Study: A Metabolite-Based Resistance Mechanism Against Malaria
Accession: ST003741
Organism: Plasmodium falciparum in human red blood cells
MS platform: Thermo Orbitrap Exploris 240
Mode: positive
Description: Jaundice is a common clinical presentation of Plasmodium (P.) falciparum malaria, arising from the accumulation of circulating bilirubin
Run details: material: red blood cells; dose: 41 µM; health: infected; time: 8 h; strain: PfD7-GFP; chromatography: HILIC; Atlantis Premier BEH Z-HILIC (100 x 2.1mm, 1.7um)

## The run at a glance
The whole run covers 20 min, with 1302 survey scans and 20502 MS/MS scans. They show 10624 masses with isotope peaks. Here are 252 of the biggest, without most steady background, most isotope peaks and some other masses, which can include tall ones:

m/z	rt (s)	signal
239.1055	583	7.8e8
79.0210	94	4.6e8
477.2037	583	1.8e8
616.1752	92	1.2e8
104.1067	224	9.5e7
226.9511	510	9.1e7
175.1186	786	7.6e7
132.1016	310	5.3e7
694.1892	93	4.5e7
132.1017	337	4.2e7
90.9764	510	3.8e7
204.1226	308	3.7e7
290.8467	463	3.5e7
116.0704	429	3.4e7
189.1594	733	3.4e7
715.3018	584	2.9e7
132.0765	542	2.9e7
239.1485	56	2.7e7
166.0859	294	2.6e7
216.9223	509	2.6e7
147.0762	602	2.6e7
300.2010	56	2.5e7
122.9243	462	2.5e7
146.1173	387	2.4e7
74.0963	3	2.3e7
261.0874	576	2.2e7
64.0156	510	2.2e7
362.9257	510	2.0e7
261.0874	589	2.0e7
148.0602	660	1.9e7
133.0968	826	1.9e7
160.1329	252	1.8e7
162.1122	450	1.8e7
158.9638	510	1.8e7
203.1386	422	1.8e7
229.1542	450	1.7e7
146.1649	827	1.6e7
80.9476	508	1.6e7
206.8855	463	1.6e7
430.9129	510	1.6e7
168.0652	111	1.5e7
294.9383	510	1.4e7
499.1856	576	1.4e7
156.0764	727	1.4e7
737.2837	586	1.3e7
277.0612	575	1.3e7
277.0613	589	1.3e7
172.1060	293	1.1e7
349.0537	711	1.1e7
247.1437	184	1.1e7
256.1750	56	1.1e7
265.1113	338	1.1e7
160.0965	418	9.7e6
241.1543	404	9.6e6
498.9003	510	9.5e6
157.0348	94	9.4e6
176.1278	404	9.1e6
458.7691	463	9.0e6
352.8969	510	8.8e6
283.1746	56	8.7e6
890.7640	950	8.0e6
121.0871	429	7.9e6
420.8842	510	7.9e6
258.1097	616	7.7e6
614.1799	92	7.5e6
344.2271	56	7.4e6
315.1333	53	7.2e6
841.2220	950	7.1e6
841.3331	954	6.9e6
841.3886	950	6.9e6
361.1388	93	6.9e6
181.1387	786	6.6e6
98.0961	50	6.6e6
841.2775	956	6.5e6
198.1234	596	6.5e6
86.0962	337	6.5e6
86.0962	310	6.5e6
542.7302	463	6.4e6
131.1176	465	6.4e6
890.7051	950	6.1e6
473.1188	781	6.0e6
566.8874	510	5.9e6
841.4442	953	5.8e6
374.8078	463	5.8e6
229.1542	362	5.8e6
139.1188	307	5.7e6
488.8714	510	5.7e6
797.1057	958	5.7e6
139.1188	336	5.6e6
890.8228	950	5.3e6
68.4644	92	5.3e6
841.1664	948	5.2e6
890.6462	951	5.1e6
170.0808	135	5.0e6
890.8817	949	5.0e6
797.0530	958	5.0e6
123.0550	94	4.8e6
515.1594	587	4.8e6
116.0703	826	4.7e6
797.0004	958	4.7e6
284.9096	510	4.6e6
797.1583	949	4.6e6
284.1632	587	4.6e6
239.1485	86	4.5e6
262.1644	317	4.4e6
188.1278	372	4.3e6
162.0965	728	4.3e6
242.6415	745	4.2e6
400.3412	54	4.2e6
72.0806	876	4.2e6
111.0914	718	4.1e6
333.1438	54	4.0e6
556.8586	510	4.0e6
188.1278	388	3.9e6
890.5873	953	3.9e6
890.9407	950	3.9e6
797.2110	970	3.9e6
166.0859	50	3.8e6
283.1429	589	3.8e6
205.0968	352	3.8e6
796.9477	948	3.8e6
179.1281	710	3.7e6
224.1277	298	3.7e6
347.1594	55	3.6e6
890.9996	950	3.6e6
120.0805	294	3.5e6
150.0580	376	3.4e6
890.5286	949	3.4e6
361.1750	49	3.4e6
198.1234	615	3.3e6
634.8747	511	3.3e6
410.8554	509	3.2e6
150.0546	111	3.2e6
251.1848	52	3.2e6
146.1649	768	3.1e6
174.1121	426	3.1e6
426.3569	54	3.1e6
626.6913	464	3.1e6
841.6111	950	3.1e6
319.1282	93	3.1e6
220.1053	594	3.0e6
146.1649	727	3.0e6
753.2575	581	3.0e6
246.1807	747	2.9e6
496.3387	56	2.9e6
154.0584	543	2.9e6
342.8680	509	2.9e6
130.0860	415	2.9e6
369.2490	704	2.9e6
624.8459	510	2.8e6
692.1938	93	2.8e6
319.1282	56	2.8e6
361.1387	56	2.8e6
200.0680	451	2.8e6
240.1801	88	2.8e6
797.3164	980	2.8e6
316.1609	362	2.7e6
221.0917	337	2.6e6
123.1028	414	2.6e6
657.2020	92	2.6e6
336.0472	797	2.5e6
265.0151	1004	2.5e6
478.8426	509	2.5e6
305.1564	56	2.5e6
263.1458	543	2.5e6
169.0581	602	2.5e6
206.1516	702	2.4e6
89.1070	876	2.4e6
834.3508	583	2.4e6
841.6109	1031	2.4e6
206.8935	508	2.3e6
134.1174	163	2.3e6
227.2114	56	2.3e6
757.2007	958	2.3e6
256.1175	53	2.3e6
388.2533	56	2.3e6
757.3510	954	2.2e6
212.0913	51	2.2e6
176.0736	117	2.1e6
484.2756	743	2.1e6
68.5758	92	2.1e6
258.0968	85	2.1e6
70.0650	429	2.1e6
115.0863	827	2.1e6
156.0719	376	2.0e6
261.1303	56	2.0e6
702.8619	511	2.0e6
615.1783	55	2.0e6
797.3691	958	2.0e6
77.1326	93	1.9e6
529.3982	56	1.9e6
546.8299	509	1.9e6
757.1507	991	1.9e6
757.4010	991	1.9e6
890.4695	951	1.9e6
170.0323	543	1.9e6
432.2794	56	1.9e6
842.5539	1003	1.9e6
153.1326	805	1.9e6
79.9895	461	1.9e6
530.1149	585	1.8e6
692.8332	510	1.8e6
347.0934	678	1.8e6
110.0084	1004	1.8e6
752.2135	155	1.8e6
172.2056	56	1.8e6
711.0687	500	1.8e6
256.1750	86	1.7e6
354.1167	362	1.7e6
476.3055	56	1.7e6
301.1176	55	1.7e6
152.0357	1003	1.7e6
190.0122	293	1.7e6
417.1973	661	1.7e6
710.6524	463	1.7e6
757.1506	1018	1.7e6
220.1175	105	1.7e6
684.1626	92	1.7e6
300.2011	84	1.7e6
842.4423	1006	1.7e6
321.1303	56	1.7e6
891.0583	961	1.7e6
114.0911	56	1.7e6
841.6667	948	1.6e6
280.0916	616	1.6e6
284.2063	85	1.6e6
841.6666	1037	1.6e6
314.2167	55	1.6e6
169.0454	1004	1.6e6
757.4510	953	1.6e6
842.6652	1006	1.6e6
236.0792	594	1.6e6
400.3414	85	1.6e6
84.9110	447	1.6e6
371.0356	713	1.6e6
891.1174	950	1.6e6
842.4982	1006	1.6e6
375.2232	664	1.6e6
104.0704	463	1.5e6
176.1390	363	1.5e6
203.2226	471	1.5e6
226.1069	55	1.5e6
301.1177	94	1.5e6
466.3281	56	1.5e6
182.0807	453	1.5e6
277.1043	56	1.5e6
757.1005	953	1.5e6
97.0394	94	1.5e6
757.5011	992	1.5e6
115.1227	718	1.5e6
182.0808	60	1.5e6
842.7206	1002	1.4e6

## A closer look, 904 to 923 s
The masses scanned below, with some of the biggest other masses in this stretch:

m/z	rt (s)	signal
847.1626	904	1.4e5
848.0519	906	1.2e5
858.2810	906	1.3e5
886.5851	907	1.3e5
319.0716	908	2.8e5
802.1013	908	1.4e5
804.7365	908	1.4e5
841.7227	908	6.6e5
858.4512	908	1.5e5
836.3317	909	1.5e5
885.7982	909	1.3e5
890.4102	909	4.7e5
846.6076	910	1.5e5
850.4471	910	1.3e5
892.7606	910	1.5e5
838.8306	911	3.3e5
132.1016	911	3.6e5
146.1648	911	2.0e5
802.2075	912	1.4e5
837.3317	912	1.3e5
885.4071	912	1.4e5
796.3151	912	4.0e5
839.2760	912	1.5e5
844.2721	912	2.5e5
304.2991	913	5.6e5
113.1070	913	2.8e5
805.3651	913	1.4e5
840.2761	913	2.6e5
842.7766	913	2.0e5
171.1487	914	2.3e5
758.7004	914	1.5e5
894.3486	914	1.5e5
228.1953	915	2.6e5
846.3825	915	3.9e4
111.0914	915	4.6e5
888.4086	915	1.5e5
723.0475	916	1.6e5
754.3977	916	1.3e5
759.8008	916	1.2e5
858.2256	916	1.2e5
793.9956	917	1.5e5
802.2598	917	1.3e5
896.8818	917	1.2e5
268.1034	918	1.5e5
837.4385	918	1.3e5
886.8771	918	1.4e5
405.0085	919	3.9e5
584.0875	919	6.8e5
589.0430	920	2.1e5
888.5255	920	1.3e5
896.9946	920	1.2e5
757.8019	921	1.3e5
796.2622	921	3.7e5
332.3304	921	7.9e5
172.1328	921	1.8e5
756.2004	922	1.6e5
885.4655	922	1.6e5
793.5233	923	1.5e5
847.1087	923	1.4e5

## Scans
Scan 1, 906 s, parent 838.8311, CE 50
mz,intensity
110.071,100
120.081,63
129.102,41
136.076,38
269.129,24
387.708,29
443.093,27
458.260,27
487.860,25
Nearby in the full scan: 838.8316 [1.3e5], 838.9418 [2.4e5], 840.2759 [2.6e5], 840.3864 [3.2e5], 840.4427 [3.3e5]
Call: Low-mass fragments fit 136.076 C8H10NO+, 129.102 C6H13N2O+, 120.081 C8H10N+, 110.071 C5H8N3+. Often a marker: 136.076 (tyrosine immonium), 120.081 (phenylalanine immonium), 110.071 (histidine immonium); isomers are possible. The spectrum may be mixed.

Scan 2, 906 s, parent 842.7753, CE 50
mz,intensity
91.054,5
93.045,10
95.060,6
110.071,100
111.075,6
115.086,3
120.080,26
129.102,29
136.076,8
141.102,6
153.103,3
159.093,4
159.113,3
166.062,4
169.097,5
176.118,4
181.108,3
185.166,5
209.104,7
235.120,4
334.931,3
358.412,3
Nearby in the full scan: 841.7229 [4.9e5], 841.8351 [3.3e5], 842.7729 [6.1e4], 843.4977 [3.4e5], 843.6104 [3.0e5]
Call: Low-mass fragments fit 136.076 C8H10NO+, 129.102 C6H13N2O+, 120.080 C8H10N+, 110.071 C5H8N3+, 93.045 C5H5N2+. Often a marker: 120.080 (phenylalanine immonium), 110.071 (histidine immonium); isomers are possible. The spectrum may be mixed.

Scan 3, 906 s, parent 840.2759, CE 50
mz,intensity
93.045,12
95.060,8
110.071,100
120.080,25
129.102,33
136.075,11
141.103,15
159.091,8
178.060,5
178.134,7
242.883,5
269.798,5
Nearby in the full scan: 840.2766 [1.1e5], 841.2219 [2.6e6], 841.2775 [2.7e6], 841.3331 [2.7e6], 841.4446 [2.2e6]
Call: Low-mass fragments fit 141.103 C7H13N2O+, 129.102 C6H13N2O+, 120.080 C8H10N+, 110.071 C5H8N3+, 93.045 C5H5N2+. Often a marker: 120.080 (phenylalanine immonium), 110.071 (histidine immonium); isomers are possible. The spectrum may be mixed.

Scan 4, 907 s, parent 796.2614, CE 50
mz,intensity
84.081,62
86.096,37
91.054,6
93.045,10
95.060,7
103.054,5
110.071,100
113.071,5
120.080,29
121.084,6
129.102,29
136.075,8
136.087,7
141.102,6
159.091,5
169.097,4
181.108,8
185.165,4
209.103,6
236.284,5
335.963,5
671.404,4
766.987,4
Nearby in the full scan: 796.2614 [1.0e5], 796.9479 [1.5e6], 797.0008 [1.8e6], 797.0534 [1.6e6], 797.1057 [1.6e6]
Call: Low-mass fragments fit 129.102 C6H13N2O+, 120.080 C8H10N+, 110.071 C5H8N3+, 86.096 C5H12N+, 84.081 C5H10N+. Often a marker: 120.080 (phenylalanine immonium), 110.071 (histidine immonium), 86.096 (leucine or isoleucine immonium); isomers are possible. The spectrum may be mixed.

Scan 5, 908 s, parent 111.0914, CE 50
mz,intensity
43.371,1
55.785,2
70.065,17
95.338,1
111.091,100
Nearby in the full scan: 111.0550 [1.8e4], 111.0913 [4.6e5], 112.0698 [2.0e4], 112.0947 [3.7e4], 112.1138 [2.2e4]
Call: Ion formula C6H11N2+; adduct and structure open. This scan alone may not settle the call. Estimated probability 0.97.

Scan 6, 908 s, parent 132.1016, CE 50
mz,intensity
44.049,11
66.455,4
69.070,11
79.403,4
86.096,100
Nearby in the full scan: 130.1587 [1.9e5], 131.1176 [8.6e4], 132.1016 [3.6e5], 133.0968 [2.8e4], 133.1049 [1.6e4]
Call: Neutral losses: CH2O2 to 86.096. Likely Leucine, CC(C)CC(N)C(=O)O or a close isomer (C6H13NO2, [M+H]+). Estimated probability 0.82.

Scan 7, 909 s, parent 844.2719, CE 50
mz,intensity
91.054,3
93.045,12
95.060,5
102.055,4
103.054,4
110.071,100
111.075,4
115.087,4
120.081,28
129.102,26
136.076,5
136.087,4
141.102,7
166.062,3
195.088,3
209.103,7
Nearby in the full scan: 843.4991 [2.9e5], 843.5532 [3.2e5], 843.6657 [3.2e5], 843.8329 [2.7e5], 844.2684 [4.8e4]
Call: Low-mass fragments fit 141.102 C7H13N2O+, 129.102 C6H13N2O+, 120.081 C8H10N+, 110.071 C5H8N3+, 93.045 C5H5N2+. Often a marker: 120.081 (phenylalanine immonium), 110.071 (histidine immonium); isomers are possible. The spectrum may be mixed.

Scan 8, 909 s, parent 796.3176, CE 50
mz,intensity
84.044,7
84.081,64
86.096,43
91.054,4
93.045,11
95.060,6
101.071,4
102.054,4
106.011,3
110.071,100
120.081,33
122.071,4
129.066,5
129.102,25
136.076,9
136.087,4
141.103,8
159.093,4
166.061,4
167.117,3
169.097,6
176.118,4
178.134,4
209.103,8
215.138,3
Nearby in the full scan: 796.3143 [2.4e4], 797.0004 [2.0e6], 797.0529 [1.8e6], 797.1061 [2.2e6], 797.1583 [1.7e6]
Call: Low-mass fragments fit 129.102 C6H13N2O+, 120.081 C8H10N+, 110.071 C5H8N3+, 86.096 C5H12N+, 84.081 C5H10N+. Often a marker: 120.081 (phenylalanine immonium), 110.071 (histidine immonium), 86.096 (leucine or isoleucine immonium); isomers are possible. The spectrum may be mixed.

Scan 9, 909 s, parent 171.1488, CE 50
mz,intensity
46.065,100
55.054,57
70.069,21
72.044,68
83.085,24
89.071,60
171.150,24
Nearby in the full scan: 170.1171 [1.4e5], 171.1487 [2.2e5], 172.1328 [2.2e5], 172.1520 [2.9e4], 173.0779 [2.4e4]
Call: 3-Cyclohexyl-1,1-dimethylurea, CN(C)C(=O)NC1CCCCC1; C9H18N2O, [M+H]+. No standard was run. Estimated probability 0.92.
Chance of each structure for C9H18N2O [M+H]+: 3-Cyclohexyl-1,1-dimethylurea, CN(C)C(=O)NC1CCCCC1 0.92 | something else 0.08

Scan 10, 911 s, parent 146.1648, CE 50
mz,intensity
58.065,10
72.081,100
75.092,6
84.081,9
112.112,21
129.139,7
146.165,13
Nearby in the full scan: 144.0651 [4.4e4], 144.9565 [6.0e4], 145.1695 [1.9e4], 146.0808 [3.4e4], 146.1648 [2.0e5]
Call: Putatively spermidine (C7H19N3, [M+H]+): C(CCN)CNCCCN Isomers are not excluded.

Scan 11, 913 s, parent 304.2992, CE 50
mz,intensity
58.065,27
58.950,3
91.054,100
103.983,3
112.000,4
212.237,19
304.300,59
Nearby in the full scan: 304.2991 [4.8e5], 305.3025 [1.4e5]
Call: Fragment formulas: 91.054 C7H7+, 58.065 C3H8N+. [M]+ of C21H38N: Benzododecinium, CCCCCCCCCCCC[N+](C)(C)Cc1ccccc1, or an isomer much like it. Estimated probability 0.97.

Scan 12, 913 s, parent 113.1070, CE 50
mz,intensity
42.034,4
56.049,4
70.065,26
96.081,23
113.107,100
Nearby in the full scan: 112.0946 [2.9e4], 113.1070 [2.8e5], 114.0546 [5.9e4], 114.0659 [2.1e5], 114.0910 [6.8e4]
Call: Ion formula C6H13N2+; adduct and structure open. Estimated probability 1.00.
Chance of each structure for C6H12N2 [M+H]+: 2,4,5-trimethyl-2,3-dihydro-1H-imidazole, CC1=C(C)NC(C)N1 0.06 | 5,6-dimethyl-1,2,3,6-tetrahydropyrazine, CC1=NCCNC1C 0.06 | 1,2,3,6,7,8-hexahydro-1,4-diazocine, C1=NCCNCCC1 0.06 | 1-[(2R)-pyrrolidin-2-yl]ethanimine, CC(=N)C1CCCN1 0.03 | something else 0.79

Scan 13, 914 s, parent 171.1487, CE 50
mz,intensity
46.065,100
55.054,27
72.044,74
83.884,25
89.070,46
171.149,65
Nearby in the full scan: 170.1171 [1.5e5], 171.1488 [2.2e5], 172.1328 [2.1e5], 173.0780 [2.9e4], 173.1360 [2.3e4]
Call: Likely formula C9H18N2O ([M+H]+, ion C9H19N2O+). Estimated probability 0.99.
Chance of each structure for C9H18N2O [M+H]+: 3-Cyclohexyl-1,1-dimethylurea, CN(C)C(=O)NC1CCCCC1 0.31 | something else 0.69

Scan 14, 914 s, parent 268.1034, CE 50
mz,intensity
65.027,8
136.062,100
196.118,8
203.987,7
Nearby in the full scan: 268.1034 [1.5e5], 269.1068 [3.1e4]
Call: Ion formula C10H14N5O4+; adduct and structure open. Estimated probability 0.97.
Chance of each structure for C10H13N5O4 [M+H]+: 2-(hydroxymethyl)-5-(2-imino-1H-purin-9-yl)oxolane-3,4-diol, N=c1nc2c(c[nH]1)ncn2C1OC(CO)C(O)C1O 0.24 | Adenosine, Nc1ncnc2c1ncn2C1OC(CO)C(O)C1O 0.05 | 2-(6-aminopurin-9-yl)oxane-3,4,5-triol, Nc1ncnc2c1ncn2C1OCC(O)C(O)C1O 0.04 | Nc1nncc2c1ncn2C1OC(CO)C(O)C1O 0.04 | something else 0.63

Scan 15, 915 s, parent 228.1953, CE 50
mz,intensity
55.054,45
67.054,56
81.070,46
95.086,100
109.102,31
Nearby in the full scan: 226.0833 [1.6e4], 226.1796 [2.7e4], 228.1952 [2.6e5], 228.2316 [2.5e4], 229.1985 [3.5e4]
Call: Ion formula C13H26NO2+; adduct and structure open. Estimated probability 1.00.

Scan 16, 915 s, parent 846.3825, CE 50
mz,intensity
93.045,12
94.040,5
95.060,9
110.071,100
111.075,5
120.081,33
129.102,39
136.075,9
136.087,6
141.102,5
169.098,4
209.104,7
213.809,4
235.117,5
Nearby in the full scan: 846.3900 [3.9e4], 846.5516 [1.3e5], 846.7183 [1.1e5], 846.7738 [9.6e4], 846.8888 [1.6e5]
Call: Low-mass fragments fit 136.075 C8H10NO+, 129.102 C6H13N2O+, 120.081 C8H10N+, 110.071 C5H8N3+, 93.045 C5H5N2+. Often a marker: 120.081 (phenylalanine immonium), 110.071 (histidine immonium); isomers are possible. The spectrum may be mixed.

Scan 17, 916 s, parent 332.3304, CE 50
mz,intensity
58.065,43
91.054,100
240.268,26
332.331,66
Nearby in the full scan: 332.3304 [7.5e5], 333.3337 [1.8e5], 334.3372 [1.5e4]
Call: [M]+ of C23H42N: Benzyl-dimethyl-tetradecylammonium, CCCCCCCCCCCCCC[N+](C)(C)Cc1ccccc1, or an isomer much like it. Estimated probability 0.97.

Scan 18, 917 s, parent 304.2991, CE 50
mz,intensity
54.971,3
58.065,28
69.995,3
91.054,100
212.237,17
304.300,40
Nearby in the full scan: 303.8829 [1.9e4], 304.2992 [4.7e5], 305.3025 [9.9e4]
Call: [M]+ of C21H38N: Benzododecinium, CCCCCCCCCCCC[N+](C)(C)Cc1ccccc1, or an isomer much like it. Estimated probability 0.97.

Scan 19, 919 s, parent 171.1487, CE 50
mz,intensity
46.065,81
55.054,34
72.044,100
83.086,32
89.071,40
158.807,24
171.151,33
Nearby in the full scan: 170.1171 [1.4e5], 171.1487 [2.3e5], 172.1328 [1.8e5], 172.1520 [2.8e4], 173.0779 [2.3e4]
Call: 3-Cyclohexyl-1,1-dimethylurea, CN(C)C(=O)NC1CCCCC1; C9H18N2O, [M+H]+. No standard was run. Estimated probability 0.92.
Chance of each structure for C9H18N2O [M+H]+: 3-Cyclohexyl-1,1-dimethylurea, CN(C)C(=O)NC1CCCCC1 0.92 | something else 0.08

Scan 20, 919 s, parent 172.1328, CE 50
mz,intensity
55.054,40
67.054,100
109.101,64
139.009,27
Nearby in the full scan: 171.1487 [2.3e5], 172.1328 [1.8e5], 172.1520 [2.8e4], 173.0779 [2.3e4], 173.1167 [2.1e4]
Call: Assigned product ions: 109.101 C8H13+, 67.054 C5H7+, 55.054 C4H7+. Ion formula C9H18NO2+; adduct and structure open. Estimated probability 1.00.

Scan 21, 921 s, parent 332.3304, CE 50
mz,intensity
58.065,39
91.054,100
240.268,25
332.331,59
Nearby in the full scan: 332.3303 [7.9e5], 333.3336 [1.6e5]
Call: Fragment formulas: 240.268 C16H34N+, 91.054 C7H7+, 58.065 C3H8N+. Ion formula C23H42N+; adduct and structure open. Estimated probability 1.00.

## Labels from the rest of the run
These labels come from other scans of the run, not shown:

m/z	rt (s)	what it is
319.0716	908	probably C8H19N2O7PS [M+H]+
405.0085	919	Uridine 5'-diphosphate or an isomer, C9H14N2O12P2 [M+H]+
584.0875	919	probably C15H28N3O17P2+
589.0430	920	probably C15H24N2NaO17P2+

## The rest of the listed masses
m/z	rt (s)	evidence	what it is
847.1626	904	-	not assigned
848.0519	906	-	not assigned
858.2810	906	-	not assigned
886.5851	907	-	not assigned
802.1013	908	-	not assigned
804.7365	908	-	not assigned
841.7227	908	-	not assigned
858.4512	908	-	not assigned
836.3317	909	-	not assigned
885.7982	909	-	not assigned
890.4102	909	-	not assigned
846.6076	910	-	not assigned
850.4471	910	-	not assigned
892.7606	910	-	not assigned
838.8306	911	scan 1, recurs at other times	not assigned (perhaps background, or a peak's tail)
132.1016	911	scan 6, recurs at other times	likely Leucine or an isomer, C6H13NO2 [M+H]+ (perhaps background, or a peak's tail)
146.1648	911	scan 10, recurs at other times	putatively spermidine, C7H19N3 [M+H]+ (perhaps background, or a peak's tail)
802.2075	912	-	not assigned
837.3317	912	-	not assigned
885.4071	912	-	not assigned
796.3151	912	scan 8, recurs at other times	not assigned (perhaps background, or a peak's tail)
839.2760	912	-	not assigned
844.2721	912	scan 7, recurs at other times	not assigned (perhaps background, or a peak's tail)
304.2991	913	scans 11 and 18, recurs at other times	Benzododecinium or an isomer, C21H38N [M]+, usually a lab contaminant (perhaps background, or a peak's tail)
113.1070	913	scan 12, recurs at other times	C6H13N2+ (perhaps background, or a peak's tail)
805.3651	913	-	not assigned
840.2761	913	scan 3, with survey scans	probably an isotope peak of 839.7766
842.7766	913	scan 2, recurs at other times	not assigned (perhaps background, or a peak's tail)
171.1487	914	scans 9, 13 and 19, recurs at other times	3-Cyclohexyl-1,1-dimethylurea, C9H18N2O [M+H]+ (perhaps background, or a peak's tail)
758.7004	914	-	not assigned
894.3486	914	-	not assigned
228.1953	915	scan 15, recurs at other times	C13H26NO2+ (perhaps background, or a peak's tail)
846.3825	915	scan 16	not assigned
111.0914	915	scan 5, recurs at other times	probably C6H11N2+ (perhaps background, or a peak's tail)
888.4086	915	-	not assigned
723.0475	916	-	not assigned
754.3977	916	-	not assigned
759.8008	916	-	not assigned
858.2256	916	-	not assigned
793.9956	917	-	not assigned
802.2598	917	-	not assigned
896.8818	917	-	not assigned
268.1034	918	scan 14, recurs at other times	C10H14N5O4+ (perhaps background, or a peak's tail)
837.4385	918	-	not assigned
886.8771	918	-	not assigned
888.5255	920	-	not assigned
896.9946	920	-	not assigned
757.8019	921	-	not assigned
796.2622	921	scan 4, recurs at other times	not assigned (perhaps background, or a peak's tail)
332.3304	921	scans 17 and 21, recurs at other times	Benzyl-dimethyl-tetradecylammonium or an isomer, C23H42N [M]+, usually a lab contaminant (perhaps background, or a peak's tail)
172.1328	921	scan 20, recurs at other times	C9H18NO2+ (perhaps background, or a peak's tail)
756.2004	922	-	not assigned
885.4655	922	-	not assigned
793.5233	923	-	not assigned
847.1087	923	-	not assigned